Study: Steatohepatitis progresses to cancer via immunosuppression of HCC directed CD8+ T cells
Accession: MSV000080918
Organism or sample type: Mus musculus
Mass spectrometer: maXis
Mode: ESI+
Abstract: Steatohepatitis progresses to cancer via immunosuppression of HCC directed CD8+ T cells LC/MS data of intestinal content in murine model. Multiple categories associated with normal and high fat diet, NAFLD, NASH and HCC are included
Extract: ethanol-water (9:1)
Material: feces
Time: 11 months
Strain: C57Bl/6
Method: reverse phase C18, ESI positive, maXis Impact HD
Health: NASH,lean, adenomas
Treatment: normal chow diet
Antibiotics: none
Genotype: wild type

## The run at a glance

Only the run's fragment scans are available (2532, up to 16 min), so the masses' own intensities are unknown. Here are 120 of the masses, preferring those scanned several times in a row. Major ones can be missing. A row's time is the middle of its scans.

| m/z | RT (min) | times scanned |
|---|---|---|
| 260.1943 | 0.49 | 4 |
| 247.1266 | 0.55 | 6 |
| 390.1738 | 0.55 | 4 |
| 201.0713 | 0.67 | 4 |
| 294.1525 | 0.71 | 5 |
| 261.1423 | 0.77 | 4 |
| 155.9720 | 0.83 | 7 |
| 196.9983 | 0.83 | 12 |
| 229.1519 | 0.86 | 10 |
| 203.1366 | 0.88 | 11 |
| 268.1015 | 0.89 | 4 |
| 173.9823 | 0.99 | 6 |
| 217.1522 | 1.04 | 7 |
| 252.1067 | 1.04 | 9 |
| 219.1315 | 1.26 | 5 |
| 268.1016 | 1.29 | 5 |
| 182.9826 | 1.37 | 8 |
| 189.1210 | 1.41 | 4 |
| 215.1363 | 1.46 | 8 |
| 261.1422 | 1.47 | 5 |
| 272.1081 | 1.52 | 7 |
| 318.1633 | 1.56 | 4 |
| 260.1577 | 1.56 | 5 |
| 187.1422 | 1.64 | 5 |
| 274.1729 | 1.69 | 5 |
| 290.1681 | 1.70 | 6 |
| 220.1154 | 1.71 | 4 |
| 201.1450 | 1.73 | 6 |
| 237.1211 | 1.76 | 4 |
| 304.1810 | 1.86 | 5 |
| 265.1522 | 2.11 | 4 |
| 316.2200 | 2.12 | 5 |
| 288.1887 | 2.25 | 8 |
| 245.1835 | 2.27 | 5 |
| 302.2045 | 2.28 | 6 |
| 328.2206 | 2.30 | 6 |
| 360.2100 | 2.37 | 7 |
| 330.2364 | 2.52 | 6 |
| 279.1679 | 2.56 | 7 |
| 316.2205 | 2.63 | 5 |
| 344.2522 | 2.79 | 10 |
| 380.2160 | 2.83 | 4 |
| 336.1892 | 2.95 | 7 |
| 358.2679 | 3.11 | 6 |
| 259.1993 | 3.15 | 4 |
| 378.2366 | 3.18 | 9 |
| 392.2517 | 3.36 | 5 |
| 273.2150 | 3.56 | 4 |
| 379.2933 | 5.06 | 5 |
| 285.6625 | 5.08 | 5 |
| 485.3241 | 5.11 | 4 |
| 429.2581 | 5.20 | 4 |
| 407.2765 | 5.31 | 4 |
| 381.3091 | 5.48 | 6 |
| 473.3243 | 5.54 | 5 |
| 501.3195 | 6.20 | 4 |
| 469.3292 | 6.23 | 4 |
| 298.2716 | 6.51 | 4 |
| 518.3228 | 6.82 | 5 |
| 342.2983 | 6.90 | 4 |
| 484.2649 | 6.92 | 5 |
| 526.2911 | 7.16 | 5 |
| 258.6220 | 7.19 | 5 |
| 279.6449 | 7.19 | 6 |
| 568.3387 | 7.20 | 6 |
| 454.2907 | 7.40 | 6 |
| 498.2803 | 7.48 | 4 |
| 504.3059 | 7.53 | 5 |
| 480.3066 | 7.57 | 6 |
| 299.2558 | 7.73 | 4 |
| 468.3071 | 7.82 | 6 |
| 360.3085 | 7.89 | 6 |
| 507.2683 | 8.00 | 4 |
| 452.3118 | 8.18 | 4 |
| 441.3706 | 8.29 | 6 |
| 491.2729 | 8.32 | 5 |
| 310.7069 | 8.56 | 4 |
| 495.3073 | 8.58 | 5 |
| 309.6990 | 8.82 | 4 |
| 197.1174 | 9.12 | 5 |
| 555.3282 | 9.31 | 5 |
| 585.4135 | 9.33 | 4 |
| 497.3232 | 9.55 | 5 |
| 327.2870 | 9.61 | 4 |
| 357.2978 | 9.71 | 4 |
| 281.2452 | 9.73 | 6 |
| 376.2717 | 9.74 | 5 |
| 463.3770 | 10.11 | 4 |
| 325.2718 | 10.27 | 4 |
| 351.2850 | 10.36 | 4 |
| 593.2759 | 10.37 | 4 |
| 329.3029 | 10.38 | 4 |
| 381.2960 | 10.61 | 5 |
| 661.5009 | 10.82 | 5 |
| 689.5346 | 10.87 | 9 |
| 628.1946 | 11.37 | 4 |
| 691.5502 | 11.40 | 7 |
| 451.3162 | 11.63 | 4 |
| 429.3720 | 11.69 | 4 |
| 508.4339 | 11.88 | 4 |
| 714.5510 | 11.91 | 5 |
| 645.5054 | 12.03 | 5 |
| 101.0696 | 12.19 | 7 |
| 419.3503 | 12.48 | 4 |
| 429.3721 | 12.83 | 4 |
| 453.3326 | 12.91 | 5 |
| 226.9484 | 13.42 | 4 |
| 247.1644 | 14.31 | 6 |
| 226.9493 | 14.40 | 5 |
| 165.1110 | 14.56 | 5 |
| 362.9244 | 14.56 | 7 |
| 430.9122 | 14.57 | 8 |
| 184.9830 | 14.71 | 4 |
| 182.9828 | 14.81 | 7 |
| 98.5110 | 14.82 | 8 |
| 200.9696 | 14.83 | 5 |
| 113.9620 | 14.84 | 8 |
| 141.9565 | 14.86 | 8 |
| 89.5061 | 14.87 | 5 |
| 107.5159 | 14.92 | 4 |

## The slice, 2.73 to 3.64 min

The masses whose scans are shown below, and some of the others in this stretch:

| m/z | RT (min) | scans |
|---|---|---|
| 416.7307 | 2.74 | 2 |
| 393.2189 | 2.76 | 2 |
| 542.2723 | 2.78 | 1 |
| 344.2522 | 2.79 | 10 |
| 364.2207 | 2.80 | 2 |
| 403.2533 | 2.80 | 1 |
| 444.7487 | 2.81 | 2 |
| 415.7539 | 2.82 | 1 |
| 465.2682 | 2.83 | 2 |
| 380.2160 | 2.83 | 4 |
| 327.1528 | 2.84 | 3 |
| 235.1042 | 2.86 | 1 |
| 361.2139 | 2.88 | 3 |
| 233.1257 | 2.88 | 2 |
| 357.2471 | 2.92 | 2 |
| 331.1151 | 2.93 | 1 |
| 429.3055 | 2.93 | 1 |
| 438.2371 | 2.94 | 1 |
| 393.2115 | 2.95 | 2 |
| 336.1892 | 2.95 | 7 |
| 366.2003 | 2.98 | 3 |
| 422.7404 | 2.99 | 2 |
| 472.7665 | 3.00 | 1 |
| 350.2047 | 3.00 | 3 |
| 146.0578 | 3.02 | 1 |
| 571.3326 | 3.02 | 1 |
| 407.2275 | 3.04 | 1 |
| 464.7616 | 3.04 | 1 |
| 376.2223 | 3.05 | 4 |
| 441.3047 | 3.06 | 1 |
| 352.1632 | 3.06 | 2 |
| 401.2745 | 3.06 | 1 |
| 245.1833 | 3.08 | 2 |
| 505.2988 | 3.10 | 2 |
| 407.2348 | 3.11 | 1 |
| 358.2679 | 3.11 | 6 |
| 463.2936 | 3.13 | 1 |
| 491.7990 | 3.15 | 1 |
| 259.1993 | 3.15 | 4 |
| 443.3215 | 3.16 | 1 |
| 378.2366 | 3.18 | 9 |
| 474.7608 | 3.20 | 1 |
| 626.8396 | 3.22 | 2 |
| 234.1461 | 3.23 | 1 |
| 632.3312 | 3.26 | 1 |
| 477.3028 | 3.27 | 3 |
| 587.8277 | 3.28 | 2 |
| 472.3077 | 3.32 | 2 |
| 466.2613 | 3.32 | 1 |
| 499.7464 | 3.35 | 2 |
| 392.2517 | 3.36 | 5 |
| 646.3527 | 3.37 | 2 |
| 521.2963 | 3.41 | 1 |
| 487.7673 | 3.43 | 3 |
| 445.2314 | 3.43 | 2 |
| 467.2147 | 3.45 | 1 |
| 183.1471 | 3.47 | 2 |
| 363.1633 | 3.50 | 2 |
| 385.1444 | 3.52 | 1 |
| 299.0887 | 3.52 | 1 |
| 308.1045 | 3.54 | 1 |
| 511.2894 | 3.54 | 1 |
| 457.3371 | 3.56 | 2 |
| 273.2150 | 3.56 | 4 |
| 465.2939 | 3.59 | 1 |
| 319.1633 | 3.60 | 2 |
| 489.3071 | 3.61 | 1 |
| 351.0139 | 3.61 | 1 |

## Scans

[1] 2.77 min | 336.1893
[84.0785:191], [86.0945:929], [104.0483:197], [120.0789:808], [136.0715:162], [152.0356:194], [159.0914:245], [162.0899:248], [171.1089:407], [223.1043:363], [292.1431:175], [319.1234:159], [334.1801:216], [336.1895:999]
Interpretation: Tentative composition C17H26N3O4+.
Structure candidates for C17H25N3O4 [M+H]+, most likely first: Leu-Gly-Phe, CC(C)CC(N)C(=O)NCC(=O)NC(Cc1ccccc1)C(=O)O, p=0.21; Gly-Leu-Phe, CC(C)CC(NC(=O)CN)C(=O)NC(Cc1ccccc1)C(=O)O, p=0.06; Leu-Phe-Gly, CC(C)CC(N)C(=O)NC(Cc1ccccc1)C(=O)NCC(=O)O, p=0.05; Ile-Gly-Phe, CCC(C)C(N)C(=O)NCC(=O)NC(Cc1ccccc1)C(=O)O, p=0.04; other, p=0.64
Annotated peaks: 336.1895: C17H26N3O4+ (precursor); 223.1043: C11H15N2O3+; 162.0899: C10H12NO+; 159.0914: C10H11N2+; 120.0789: C8H10N+; 104.0483: C7H6N+; 86.0945: C5H12N+

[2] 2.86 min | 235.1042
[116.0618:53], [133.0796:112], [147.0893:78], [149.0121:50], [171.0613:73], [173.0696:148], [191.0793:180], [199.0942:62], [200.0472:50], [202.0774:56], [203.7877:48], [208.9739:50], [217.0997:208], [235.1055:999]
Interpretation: No annotation.

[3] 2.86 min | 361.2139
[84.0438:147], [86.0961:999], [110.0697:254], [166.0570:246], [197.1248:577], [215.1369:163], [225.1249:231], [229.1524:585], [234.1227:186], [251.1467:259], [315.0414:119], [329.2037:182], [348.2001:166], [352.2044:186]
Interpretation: Low-mass fragments fit 110.0697 C5H8N3+, 86.0961 C5H12N+, 84.0438 C4H6NO+. Often a marker: 110.0697 (histidine immonium), 86.0961 (leucine or isoleucine immonium); isomers are possible.

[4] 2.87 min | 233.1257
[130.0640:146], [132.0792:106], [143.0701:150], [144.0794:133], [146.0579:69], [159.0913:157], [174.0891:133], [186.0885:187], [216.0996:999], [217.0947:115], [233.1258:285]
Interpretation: Likely Tryptophan ethyl ester, CCOC(=O)C(N)Cc1c[nH]c2ccccc12 (C13H16N2O2, [M+H]+). Class: Carboxylic acids and derivatives.
Structure candidates for C13H16N2O2 [M+H]+, most likely first: Tryptophan ethyl ester, CCOC(=O)C(N)Cc1c[nH]c2ccccc12, p=0.80; other, p=0.20
Annotated peaks: 233.1258: C13H17N2O2+ (precursor); 217.0947: C12H13N2O2+ loss of CH4; 216.0996: C13H14NO2+ loss of NH3; 186.0885: C12H12NO+ loss of CH5NO; 174.0891: C11H12NO+ loss of C2H5NO; 159.0913: C10H11N2+ tryptophan immonium; 146.0579: C9H8NO+ loss of C4H9NO; 144.0794: C10H10N+ loss of C3H7NO2; 132.0792: C9H10N+ (*Cc1c[nH]c2ccccc12); 130.0640: C9H8N+ indolylmethyl (quinolinium)

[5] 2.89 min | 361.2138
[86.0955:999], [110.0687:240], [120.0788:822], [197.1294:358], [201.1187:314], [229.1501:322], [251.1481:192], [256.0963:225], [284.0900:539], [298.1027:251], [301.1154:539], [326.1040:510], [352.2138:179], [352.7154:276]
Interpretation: Low-mass fragments fit 86.0955 C5H12N+. Often a marker: 86.0955 (leucine or isoleucine immonium); isomers are possible.

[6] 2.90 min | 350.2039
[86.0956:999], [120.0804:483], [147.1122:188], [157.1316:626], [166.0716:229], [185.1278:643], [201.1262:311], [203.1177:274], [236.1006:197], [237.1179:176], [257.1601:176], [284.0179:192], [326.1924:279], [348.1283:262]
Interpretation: [M+H]+ of C18H27N3O4; a weak lead is Phe-Ala-Leu, CC(C)CC(NC(=O)C(C)NC(=O)C(N)Cc1ccccc1)C(=O)O or something close to it. A better scan would help confirm this.
Annotated peaks: 236.1006: C11H14N3O3+; 201.1262: C14H17O+; 185.1278: C9H17N2O2+; 166.0716: C8H10N2O2+•; 157.1316: C8H17N2O+; 147.1122: C6H15N2O2+; 120.0804: C8H10N+; 86.0956: C5H12N+

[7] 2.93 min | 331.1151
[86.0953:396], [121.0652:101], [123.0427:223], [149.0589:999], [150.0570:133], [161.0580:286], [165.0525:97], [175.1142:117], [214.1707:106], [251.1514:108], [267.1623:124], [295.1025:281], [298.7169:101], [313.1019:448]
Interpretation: Low-mass fragments fit 86.0953 C5H12N+. Often a marker: 86.0953 (leucine or isoleucine immonium); isomers are possible.

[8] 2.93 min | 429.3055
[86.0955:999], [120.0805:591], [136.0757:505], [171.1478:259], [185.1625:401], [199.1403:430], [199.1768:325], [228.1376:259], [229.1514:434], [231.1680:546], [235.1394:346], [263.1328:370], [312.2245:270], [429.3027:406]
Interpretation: Tentative composition C21H41N4O5+.
Annotated peaks: 429.3027: C21H41N4O5+ (precursor); 312.2245: C16H30N3O3+; 263.1328: C9H19N4O5+; 231.1680: C11H23N2O3+; 229.1514: C11H21N2O3+; 228.1376: C15H18NO+; 185.1625: C10H21N2O+; 171.1478: C9H19N2O+; 120.0805: C8H10N+; 86.0955: C5H12N+

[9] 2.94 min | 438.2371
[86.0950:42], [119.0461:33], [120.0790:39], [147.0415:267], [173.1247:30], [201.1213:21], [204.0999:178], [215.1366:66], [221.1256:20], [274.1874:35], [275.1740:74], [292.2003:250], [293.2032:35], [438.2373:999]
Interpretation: Level 3: C25H31N3O4 | [M+H]+ | Dicoumaroyl Spermidine or isomer | C(=O)(C=Cc1ccc(O)cc1)NCCCCNCCCNC(=O)C=Cc1ccc(O)cc1. Belongs to Benzenoids > Benzene and substituted derivatives.
Annotated peaks: 438.2373: C25H32N3O4+ (precursor); 292.2003: C16H26N3O2+; 275.1740: C16H23N2O2+; 274.1874: C16H24N3O+; 221.1256: C12H17N2O2+; 204.0999: C12H14NO2+; 147.0415: C7H5N3O+•; 119.0461: C6H5N3+•

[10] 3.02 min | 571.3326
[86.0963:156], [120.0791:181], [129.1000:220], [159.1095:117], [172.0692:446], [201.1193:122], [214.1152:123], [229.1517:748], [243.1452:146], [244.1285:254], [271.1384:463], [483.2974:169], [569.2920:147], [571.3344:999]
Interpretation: Low-mass fragments fit 172.0692 C6H10N3O3+, 120.0791 C8H10N+, 86.0963 C5H12N+. Often a marker: 120.0791 (phenylalanine immonium), 86.0963 (leucine or isoleucine immonium); isomers are possible.

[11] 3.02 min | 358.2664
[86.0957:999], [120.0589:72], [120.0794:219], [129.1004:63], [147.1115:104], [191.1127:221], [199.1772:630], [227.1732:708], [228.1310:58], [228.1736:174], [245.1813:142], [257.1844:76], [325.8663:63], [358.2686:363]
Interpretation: Likely formula C18H35N3O4 ([M+H]+, ion C18H36N3O4+).
Structure candidates for C18H35N3O4 [M+H]+, most likely first: Leu-leu-leu, CC(C)CC(N)C(=O)NC(CC(C)C)C(=O)NC(CC(C)C)C(=O)O, p=0.14; Ile-Ile-Ile, CCC(C)C(N)C(=O)NC(C(=O)NC(C(=O)O)C(C)CC)C(C)CC, p=0.04; Ile-Leu-Leu, CCC(C)C(N)C(=O)NC(CC(C)C)C(=O)NC(CC(C)C)C(=O)O, p=0.03; Leu-Ile-Leu, CCC(C)C(NC(=O)C(N)CC(C)C)C(=O)NC(CC(C)C)C(=O)O, p=0.03; other, p=0.76
Annotated peaks: 358.2686: C18H36N3O4+ (precursor); 257.1844: C13H25N2O3+; 228.1736: C16H22N+; 228.1310: C10H18N3O3+; 227.1732: C12H23N2O2+; 147.1115: C6H15N2O2+; 129.1004: C6H13N2O+; 120.0794: C8H10N+; 86.0957: C5H12N+

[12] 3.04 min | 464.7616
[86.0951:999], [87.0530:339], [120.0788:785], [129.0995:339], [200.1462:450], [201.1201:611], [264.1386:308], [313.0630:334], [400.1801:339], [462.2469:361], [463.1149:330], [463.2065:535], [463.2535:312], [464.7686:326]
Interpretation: Low-mass fragments fit 86.0951 C5H12N+. Often a marker: 86.0951 (leucine or isoleucine immonium); isomers are possible.

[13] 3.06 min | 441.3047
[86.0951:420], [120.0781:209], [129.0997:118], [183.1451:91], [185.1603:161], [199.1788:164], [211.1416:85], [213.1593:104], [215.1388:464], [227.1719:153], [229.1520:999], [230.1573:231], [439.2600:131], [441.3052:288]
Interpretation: Likely formula C22H40N4O5 ([M+H]+, ion C22H41N4O5+).
Annotated peaks: 441.3052: C22H41N4O5+ (precursor); 229.1520: C11H21N2O3+; 227.1719: C12H23N2O2+; 215.1388: C13H17N3+•; 213.1593: C11H21N2O2+; 211.1416: C11H19N2O2+; 199.1788: C11H23N2O+; 86.0951: C5H12N+

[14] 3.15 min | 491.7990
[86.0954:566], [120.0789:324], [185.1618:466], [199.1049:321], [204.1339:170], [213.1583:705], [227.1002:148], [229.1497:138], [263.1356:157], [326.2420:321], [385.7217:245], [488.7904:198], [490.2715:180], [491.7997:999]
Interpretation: Low-mass fragments fit 86.0954 C5H12N+. Often a marker: 86.0954 (leucine or isoleucine immonium); isomers are possible.

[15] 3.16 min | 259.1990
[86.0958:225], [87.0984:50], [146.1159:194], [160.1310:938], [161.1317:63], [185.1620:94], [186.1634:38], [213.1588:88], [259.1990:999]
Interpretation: Likely formula C13H26N2O3 ([M+H]+, ion C13H27N2O3+).
Annotated peaks: 259.1990: C13H27N2O3+ (precursor); 213.1588: C11H21N2O2+ loss of C2H6O; 185.1620: C10H21N2O+ loss of C3H6O2; 160.1310: C8H18NO2+ loss of C5H9NO; 146.1159: C7H16NO2+; 86.0958: C5H12N+

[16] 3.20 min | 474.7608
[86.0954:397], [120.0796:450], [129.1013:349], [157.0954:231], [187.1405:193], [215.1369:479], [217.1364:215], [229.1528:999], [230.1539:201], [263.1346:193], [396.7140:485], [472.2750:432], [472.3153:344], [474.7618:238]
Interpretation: Mass differences fit C6H6 to 396.7140. Low-mass fragments fit 120.0796 C8H10N+, 86.0954 C5H12N+. Often a marker: 120.0796 (phenylalanine immonium), 86.0954 (leucine or isoleucine immonium); isomers are possible.

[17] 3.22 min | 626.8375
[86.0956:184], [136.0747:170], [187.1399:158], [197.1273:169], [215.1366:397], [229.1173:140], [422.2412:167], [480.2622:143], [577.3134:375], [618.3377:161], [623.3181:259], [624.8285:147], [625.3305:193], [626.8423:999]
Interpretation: Low-mass fragments fit 86.0956 C5H12N+. Often a marker: 86.0956 (leucine or isoleucine immonium); isomers are possible.

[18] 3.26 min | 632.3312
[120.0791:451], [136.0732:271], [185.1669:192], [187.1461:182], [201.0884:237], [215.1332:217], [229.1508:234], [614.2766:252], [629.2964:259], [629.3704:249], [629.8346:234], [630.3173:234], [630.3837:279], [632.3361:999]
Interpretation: Low-mass fragments fit 120.0791 C8H10N+. Often a marker: 120.0791 (phenylalanine immonium); isomers are possible.

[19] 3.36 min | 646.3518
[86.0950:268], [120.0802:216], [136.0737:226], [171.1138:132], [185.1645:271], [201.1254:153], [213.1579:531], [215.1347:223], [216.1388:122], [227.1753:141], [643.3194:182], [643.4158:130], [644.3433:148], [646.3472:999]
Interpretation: Low-mass fragments fit 120.0802 C8H10N+, 86.0950 C5H12N+. Often a marker: 120.0802 (phenylalanine immonium), 86.0950 (leucine or isoleucine immonium); isomers are possible.

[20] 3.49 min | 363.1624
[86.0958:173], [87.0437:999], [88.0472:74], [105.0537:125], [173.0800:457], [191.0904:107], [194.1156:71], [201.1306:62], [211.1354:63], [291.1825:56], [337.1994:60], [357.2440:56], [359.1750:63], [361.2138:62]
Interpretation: Low-mass fragments fit 105.0537 C4H9O3+, 87.0437 C4H7O2+, 86.0958 C5H12N+. Often a marker: 86.0958 (leucine or isoleucine immonium); isomers are possible.

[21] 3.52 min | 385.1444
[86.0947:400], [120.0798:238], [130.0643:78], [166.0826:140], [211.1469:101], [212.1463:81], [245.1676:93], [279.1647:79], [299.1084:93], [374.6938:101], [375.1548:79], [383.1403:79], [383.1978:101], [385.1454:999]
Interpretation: Low-mass fragments fit 130.0643 C9H8N+, 120.0798 C8H10N+, 86.0947 C5H12N+. Often a marker: 130.0643 (indole methylene), 120.0798 (phenylalanine immonium), 86.0947 (leucine or isoleucine immonium); isomers are possible.

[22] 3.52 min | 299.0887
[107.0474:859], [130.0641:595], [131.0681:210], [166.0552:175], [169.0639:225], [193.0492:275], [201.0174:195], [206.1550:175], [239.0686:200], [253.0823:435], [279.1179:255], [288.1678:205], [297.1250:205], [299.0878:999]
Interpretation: Tentative composition C17H15O5+.

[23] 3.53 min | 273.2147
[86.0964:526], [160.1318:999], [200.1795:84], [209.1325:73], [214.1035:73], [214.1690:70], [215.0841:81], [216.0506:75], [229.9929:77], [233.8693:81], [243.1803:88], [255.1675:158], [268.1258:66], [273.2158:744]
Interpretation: Likely formula C14H28N2O3 ([M+H]+, ion C14H29N2O3+). A better scan would help confirm this.
Annotated peaks: 273.2158: C14H29N2O3+ (precursor); 160.1318: C8H18NO2+; 86.0964: C5H12N+

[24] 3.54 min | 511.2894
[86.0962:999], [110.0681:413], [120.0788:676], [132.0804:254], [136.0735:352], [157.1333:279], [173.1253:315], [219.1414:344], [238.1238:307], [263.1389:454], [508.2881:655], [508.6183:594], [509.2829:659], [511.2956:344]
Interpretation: Low-mass fragments fit 157.1333 C8H17N2O+, 132.0804 C9H10N+, 86.0962 C5H12N+. Often a marker: 86.0962 (leucine or isoleucine immonium); isomers are possible.

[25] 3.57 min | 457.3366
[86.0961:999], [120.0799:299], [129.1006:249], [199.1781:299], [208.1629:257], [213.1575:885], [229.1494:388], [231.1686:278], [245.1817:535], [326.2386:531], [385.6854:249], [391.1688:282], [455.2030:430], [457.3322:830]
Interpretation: Tentative composition C23H45N4O5+.

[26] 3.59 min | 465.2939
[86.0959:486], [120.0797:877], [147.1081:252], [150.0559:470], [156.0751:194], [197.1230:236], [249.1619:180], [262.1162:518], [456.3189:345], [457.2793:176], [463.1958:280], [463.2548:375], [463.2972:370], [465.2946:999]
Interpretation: Low-mass fragments fit 120.0797 C8H10N+, 86.0959 C5H12N+. Often a marker: 120.0797 (phenylalanine immonium), 86.0959 (leucine or isoleucine immonium); isomers are possible.

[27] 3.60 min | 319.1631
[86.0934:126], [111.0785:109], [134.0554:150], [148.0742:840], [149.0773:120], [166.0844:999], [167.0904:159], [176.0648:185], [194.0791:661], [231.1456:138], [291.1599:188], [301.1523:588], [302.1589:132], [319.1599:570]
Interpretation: Likely formula C17H22N2O4 ([M+H]+, ion C17H23N2O4+).
Structure candidates for C17H22N2O4 [M+H]+, most likely first: CCc1c(Cc2[nH]c(C(=O)O)c(C)c2CC)[nH]c(C(=O)O)c1C, p=0.14; other, p=0.86
Annotated peaks: 319.1599: C17H23N2O4+ (precursor); 302.1589: C17H22N2O3+•; 301.1523: C17H21N2O3+ loss of H2O; 231.1456: C14H19N2O+ loss of C3H4O3; 194.0791: C10H12NO3+; 166.0844: C9H12NO2+; 148.0742: C9H10NO+; 111.0785: C7H11O+

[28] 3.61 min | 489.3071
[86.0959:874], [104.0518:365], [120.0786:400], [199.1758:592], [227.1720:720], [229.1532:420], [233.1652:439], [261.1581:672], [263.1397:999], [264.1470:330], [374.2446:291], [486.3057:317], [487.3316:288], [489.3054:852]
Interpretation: Tentative composition C26H41N4O5+. A better scan would help confirm this.
Annotated peaks: 489.3054: C26H41N4O5+ (precursor); 264.1470: C17H18N3+; 263.1397: C19H19O+; 261.1581: C15H21N2O2+; 229.1532: C11H21N2O3+; 227.1720: C12H23N2O2+; 120.0786: C8H10N+; 86.0959: C5H12N+

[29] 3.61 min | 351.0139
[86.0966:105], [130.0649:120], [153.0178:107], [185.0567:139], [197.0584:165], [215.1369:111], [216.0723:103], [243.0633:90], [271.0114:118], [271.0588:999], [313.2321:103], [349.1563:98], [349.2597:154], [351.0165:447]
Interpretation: Low-mass fragments fit 130.0649 C9H8N+, 86.0966 C5H12N+.

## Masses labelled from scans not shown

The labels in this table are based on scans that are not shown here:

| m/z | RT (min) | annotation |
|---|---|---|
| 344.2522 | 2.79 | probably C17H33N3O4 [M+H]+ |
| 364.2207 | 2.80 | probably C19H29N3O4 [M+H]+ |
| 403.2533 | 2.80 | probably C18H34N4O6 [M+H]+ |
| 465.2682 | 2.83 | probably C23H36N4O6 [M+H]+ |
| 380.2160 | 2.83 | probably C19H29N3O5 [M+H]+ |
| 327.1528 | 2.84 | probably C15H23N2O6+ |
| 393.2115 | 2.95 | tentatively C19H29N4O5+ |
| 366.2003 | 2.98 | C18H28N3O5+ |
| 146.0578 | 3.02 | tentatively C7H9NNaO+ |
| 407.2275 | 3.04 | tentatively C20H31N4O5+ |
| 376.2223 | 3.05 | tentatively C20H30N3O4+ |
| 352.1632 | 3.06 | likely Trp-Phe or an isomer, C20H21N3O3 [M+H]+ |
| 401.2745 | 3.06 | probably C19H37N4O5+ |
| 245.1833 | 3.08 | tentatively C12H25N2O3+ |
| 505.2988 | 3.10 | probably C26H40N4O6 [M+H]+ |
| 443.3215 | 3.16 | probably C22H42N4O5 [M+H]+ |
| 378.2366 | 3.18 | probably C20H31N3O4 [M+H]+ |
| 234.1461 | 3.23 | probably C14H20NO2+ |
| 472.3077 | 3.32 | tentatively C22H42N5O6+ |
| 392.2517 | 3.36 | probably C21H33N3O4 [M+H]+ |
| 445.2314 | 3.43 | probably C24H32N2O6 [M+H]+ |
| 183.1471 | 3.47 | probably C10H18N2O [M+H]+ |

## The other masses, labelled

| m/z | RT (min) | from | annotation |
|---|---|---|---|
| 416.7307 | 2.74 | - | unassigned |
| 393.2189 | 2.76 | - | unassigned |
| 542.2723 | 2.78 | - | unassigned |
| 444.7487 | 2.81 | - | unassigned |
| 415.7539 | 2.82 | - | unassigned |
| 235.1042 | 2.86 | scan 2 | unassigned |
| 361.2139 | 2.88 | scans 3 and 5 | unassigned |
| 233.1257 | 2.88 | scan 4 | likely Tryptophan ethyl ester, C13H16N2O2 [M+H]+ |
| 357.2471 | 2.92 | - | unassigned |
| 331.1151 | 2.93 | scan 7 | unassigned |
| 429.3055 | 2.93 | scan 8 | tentatively C21H41N4O5+ |
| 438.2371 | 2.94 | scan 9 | tentatively Dicoumaroyl Spermidine or an isomer, C25H31N3O4 [M+H]+ |
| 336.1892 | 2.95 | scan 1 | tentatively C17H26N3O4+ |
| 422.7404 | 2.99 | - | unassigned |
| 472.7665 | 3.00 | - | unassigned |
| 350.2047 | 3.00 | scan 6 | tentatively Phe-Ala-Leu or an isomer, C18H27N3O4 [M+H]+ |
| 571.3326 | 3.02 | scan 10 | unassigned |
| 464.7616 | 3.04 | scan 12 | unassigned |
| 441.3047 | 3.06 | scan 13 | probably C22H40N4O5 [M+H]+ |
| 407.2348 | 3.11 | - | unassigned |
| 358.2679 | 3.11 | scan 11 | probably C18H35N3O4 [M+H]+ |
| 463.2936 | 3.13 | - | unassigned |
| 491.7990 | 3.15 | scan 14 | unassigned |
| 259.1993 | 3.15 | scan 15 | probably C13H26N2O3 [M+H]+ |
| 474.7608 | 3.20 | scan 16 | unassigned |
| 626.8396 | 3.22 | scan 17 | unassigned |
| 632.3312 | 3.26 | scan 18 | unassigned |
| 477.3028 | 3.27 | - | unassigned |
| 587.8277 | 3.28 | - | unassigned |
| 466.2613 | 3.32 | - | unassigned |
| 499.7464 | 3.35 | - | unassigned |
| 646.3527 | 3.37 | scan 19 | unassigned |
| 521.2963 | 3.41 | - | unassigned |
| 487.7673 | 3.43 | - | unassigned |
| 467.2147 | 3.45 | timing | probably [M+Na]+ of the molecule that gives 445.2314 (C24H32N2O6) |
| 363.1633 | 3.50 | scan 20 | unassigned |
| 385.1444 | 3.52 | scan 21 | unassigned |
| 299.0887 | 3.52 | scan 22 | tentatively C17H15O5+ |
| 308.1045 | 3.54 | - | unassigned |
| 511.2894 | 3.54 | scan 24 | unassigned |
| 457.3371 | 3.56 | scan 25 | tentatively C23H45N4O5+ |
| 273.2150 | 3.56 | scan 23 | probably C14H28N2O3 [M+H]+ |
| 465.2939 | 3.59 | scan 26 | unassigned |
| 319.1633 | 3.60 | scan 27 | probably C17H22N2O4 [M+H]+ |
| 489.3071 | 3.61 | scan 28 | tentatively C26H41N4O5+ |
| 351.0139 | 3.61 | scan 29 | unassigned |

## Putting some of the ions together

- At 3.43 min, 2 masses probably come from one molecule, C24H32N2O6: 445.2314 [M+H]+ and 467.2147 [M+Na]+.